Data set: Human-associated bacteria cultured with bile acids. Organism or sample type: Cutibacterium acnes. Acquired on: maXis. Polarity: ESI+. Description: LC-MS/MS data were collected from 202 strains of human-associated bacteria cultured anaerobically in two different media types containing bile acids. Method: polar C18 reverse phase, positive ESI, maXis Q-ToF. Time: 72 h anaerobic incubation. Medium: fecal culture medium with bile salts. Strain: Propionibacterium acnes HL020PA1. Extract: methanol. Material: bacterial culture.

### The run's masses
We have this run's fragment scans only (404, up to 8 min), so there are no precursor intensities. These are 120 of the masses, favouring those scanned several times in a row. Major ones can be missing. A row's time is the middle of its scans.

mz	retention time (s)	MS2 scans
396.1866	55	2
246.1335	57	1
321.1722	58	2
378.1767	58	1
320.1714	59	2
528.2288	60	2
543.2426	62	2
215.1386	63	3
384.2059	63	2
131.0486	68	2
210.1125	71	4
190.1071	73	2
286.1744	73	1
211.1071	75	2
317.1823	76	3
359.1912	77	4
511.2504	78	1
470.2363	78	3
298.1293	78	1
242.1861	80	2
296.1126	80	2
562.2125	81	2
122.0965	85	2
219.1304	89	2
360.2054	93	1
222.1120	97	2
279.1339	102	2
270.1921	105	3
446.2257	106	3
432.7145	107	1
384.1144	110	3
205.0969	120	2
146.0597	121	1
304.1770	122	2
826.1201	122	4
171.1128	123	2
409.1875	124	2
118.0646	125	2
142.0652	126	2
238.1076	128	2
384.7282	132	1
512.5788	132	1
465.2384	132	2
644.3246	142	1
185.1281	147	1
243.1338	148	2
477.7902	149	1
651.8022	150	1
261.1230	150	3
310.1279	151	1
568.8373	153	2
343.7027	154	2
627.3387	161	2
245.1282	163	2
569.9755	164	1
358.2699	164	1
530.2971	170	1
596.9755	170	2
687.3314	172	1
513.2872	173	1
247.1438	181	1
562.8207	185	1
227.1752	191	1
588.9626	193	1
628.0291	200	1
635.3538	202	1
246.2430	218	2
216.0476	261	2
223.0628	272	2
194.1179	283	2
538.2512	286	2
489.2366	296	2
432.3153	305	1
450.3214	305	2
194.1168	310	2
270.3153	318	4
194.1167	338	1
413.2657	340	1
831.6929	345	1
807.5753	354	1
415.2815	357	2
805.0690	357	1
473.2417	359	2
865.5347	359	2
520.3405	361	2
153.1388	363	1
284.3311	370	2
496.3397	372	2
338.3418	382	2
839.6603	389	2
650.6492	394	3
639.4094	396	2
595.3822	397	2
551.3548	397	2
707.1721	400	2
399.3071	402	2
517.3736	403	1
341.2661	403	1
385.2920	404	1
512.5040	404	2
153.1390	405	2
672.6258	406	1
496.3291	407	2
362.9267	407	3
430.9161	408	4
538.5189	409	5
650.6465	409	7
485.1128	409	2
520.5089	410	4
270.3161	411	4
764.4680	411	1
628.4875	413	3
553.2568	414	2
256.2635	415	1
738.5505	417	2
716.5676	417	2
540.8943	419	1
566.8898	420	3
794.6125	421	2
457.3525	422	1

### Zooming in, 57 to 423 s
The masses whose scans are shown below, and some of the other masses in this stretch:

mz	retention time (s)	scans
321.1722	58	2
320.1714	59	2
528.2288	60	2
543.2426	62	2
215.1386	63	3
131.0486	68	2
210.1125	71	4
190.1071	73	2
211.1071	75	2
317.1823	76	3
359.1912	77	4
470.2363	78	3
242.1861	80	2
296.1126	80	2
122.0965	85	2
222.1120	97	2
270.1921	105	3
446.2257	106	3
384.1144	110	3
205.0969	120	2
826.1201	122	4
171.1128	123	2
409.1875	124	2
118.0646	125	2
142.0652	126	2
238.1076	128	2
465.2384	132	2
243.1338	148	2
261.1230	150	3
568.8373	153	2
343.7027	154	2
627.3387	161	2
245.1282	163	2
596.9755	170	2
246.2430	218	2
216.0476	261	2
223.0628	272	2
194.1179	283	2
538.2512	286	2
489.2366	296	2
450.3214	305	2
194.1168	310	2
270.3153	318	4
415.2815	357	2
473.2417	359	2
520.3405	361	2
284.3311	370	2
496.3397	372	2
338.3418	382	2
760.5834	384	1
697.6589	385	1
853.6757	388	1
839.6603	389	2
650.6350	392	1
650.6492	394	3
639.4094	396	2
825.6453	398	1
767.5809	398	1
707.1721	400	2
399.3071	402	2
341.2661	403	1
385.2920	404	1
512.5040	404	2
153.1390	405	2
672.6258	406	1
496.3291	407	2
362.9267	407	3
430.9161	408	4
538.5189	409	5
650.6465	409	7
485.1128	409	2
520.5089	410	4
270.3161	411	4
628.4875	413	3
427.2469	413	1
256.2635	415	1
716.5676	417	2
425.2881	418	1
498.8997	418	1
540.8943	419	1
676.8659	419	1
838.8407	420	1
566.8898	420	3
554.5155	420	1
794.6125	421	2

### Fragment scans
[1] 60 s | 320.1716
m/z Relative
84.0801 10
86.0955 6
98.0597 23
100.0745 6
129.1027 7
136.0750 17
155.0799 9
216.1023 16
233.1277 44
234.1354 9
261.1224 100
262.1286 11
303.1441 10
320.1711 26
Composition C15H22N5O3+; not identified further. Confidence 1.00.

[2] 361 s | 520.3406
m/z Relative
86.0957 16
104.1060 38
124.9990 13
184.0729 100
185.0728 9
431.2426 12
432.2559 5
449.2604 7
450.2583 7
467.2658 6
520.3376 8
Lipid: LPC 18:2 (C26H50NO7P, [M+H]+).

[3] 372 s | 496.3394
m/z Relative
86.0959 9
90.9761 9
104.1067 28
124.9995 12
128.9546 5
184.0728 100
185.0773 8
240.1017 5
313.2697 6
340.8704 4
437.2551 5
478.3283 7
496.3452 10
Lipid: LPC 16:0 (C24H50NO7P, [M+H]+). The spectrum gives chain length, not branching or attachment site.

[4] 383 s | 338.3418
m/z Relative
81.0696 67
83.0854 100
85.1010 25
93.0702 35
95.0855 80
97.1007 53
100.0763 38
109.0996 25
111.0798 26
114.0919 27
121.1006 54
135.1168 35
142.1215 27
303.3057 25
C22H44NO+; most likely C22H43NO as [M+H]+. No structure assigned. Confidence 0.95.

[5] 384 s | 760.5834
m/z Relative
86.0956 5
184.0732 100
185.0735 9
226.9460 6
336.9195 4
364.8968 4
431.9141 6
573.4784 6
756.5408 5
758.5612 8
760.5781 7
Lipid: PC 34:1 (C42H82NO8P, [M+H]+).

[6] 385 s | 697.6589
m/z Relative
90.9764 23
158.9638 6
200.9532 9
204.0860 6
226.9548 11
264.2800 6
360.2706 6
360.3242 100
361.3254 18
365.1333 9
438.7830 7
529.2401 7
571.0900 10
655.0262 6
Elutes with scan 4, and together they fit one molecule, C22H43NO, as [M+H]+ there and [2M+Na]+ here. The ion is then C44H86N2NaO2+.

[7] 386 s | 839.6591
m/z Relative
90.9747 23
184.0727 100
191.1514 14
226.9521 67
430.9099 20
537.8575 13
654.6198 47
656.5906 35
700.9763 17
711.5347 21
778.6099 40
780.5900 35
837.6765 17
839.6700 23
Best ion formula, uncertain: C46H93N2NaO7P+. This scan alone may not settle the call.

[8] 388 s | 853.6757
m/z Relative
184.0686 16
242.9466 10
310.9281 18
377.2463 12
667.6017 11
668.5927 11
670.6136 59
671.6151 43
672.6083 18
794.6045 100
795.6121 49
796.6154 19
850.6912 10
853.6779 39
Likely the lipid SM 42:1;O3 (C47H95N2O7P, [M+Na]+). Confidence 0.76.

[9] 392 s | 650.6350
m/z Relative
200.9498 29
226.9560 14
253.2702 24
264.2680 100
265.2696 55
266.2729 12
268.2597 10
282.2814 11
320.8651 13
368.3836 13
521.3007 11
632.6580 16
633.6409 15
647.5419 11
Best ion formula, uncertain: C42H82NO3+. What was isolated is the M+2 isotope of that ion.

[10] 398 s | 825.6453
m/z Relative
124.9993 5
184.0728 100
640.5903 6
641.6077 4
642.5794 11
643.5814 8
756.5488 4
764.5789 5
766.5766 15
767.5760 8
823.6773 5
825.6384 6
Composition C45H91N2NaO7P+; not identified further. Confidence 0.92.

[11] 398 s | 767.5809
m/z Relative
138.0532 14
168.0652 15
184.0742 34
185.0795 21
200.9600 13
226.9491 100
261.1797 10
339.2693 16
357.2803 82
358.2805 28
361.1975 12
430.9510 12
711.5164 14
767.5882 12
Precursor loses C4H8 to 711.5164. Low-mass fragments fit 168.0652 C8H10NO3+.

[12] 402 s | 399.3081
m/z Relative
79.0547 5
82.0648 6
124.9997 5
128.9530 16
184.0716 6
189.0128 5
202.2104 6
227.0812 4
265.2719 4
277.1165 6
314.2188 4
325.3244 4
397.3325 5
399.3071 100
Low-mass fragments fit 82.0648 C5H8N+, 79.0547 C6H7+.

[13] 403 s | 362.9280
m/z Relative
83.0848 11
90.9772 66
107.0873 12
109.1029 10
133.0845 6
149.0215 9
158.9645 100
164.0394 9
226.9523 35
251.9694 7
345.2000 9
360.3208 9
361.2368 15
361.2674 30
Likely salt cluster ion. Confidence 0.97.

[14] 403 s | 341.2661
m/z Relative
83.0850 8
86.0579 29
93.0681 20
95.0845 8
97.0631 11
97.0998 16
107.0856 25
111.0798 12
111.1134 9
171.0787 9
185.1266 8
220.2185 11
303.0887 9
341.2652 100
Low-mass fragments fit 107.0856 C8H11+, 95.0845 C7H11+, 83.0850 C6H11+.

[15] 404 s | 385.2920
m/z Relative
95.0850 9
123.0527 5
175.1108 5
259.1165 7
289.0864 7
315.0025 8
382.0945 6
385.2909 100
Likely siloxane background ion. This scan alone may not settle the call. Confidence 0.91.

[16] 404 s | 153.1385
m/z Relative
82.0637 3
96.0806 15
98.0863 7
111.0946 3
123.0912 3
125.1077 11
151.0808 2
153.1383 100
Composition C9H17N2+; not identified further. Confidence 1.00. Likely class: Azepanes.

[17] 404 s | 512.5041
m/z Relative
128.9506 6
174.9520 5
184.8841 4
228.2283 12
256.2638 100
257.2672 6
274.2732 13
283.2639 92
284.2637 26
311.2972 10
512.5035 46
Composition C32H66NO3+; not identified further. This scan alone may not settle the call.

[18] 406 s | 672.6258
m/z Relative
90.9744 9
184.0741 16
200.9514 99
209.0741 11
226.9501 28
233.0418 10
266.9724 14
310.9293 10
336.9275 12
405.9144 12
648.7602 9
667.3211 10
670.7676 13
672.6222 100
Composition C42H83NNaO3+; not identified further. Another ion of the same compound would help confirm this. Much of the strong signal is not assigned to this ion.

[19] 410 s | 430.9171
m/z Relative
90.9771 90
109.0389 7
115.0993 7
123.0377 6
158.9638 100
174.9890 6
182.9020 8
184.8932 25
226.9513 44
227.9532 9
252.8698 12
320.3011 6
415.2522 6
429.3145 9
Likely salt cluster ion. Confidence 0.80.

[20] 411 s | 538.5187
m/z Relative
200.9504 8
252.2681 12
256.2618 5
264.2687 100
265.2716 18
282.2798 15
ceramide; Cer 18:1;O2/16:0; C34H67NO3; [M+H]+. Double-bond positions are not determined.

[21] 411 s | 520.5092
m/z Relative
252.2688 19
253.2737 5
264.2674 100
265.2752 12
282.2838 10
Level 3: Cer 18:1;O2/16:0 | C34H67NO3 | [M+H-H2O]+.

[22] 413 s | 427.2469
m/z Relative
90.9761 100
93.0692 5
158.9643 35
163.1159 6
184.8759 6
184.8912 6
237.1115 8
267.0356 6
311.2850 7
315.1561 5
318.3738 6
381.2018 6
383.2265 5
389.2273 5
Best ion formula, uncertain: C24H36NaO5+. This scan alone may not settle the call. Much of the strong signal is not assigned to this ion.

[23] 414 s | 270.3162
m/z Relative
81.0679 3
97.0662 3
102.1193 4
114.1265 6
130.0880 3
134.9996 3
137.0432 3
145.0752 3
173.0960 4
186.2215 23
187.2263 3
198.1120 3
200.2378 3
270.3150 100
Best ion formula, uncertain: C18H40N+.

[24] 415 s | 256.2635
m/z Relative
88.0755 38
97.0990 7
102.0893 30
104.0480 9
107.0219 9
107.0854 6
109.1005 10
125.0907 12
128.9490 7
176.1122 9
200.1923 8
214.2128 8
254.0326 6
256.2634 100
C16H34NO+; most likely C16H33NO as [M+H]+. No structure assigned.

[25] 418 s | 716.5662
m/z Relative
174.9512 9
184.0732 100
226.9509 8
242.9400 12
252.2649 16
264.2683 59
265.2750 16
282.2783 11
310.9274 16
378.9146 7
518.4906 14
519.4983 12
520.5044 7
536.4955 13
Candidate ion formulas, none certain: C40H78NO9+ 0.88. Top candidate: [M+H]+ of C40H77NO9. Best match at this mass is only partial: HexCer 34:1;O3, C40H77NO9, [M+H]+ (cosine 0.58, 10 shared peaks).

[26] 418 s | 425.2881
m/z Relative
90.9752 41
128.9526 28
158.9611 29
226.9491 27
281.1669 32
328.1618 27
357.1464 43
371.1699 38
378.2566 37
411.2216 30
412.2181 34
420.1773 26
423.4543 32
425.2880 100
Best ion formula, uncertain: C22H42NaO6+. This scan alone may not settle the call. Much of the strong signal is not assigned to this ion.

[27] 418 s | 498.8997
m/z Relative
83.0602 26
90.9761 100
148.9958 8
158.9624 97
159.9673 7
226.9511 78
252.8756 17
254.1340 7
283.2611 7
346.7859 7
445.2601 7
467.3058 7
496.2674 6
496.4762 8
Likely salt cluster ion. Confidence 0.80.

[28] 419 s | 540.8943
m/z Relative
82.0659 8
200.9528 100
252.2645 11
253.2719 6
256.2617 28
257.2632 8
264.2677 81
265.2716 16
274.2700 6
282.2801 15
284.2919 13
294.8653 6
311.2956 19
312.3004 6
Likely inorganic or metal-containing ion. This scan alone may not settle the call. Confidence 0.74.

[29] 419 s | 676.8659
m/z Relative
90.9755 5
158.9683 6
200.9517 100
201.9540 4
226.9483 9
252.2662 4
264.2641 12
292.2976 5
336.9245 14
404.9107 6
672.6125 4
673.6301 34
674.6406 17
Likely inorganic or metal-containing ion. This scan alone may not settle the call. Confidence 0.78.

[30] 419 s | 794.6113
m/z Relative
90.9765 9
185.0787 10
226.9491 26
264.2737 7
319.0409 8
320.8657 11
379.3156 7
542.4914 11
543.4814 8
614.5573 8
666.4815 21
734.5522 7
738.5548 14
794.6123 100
Composition C44H85NNaO9+; not identified further. Another ion of the same compound would help confirm this.

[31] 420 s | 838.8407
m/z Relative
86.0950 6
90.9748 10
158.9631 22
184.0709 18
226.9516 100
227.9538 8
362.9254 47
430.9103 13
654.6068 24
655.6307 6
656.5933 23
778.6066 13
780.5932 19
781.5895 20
Likely salt cluster ion. Confidence 0.58.

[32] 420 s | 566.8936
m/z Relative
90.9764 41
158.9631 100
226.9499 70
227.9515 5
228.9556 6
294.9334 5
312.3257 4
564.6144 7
Likely inorganic or metal-containing ion. Confidence 0.80.

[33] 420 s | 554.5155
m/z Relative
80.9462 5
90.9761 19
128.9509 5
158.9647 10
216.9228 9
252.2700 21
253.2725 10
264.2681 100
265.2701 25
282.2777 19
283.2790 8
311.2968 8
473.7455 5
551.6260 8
Likely the lipid Cer 34:1;O3 (C34H67NO4, [M+H]+). Confidence 0.76.

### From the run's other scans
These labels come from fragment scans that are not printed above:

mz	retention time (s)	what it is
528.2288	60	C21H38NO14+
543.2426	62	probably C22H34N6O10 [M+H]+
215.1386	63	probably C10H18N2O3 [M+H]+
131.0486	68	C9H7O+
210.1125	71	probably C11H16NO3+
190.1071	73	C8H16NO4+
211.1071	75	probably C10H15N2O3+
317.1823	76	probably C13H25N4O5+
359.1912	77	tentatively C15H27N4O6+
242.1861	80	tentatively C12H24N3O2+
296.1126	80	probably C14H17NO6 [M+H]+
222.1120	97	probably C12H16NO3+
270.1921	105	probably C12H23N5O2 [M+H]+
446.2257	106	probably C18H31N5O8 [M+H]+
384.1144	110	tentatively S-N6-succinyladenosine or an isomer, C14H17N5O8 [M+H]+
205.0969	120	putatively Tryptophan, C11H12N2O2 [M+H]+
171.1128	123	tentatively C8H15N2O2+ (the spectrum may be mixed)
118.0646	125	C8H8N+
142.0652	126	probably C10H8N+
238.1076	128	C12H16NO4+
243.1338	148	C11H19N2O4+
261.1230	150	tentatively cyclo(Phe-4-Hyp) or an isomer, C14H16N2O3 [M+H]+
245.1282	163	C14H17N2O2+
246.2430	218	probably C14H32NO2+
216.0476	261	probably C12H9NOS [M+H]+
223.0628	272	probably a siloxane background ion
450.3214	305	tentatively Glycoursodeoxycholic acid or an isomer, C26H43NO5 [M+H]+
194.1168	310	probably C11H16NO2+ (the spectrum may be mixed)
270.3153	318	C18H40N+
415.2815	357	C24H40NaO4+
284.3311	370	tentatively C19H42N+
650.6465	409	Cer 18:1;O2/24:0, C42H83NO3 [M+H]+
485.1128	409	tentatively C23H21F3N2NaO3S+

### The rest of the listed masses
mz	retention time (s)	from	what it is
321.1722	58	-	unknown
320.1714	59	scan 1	C15H22N5O3+
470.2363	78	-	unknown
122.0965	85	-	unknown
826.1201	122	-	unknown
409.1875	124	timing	probably [2M+H]+ of the molecule that gives 205.0969 (putatively Tryptophan)
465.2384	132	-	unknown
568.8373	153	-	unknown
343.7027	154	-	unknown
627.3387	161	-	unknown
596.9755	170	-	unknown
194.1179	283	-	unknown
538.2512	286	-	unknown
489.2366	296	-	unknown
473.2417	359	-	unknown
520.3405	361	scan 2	LPC 18:2, C26H50NO7P [M+H]+
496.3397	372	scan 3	LPC 16:0, C24H50NO7P [M+H]+
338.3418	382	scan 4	probably C22H43NO [M+H]+
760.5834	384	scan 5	PC 34:1, C42H82NO8P [M+H]+
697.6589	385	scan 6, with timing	probably [2M+Na]+ of the molecule that gives 338.3418 (C22H43NO)
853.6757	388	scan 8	likely SM 42:1;O3, C47H95N2O7P [M+Na]+
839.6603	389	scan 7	tentatively C46H93N2NaO7P+
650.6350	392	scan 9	perhaps an isotope peak of C42H82NO3+
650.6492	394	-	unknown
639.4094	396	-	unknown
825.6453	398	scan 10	C45H91N2NaO7P+
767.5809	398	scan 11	unknown
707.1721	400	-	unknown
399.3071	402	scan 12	unknown
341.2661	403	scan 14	unknown
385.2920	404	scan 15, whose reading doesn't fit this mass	unknown
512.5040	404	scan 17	probably C32H66NO3+
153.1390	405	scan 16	C9H17N2+
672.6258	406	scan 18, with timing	probably [M+Na]+ of the molecule that gives 650.6465 (Cer 18:1;O2/24:0)
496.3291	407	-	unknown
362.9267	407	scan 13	probably a salt cluster ion
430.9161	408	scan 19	probably a salt cluster ion
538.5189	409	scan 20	Cer 18:1;O2/16:0, C34H67NO3 [M+H]+
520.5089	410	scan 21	Cer 18:1;O2/16:0, C34H67NO3 [M+H-H2O]+
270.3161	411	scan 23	tentatively C18H40N+
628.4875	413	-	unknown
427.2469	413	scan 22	tentatively C24H36NaO5+ (the spectrum may be mixed)
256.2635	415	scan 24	probably C16H33NO [M+H]+
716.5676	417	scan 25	unknown
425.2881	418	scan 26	tentatively C22H42NaO6+ (the spectrum may be mixed)
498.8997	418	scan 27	probably a salt cluster ion
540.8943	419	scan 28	probably an inorganic or metal-containing ion
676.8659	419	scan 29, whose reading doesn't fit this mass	unknown
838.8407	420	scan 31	probably a salt cluster ion
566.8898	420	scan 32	probably an inorganic or metal-containing ion
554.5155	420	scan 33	likely Cer 34:1;O3, C34H67NO4 [M+H]+
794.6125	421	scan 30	probably C44H85NNaO9+

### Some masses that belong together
- At 120 s, 2 masses probably come from one molecule, putatively Tryptophan (C11H12N2O2): 205.0969 [M+H]+ and 409.1875 [2M+H]+.
- At 382 s, 2 masses probably come from one molecule, C22H43NO: 338.3418 [M+H]+ and 697.6589 [2M+Na]+.
- At 409 s, 2 masses probably come from one molecule, Cer 18:1;O2/24:0 (C42H83NO3): 650.6465 [M+H]+ and 672.6258 [M+Na]+.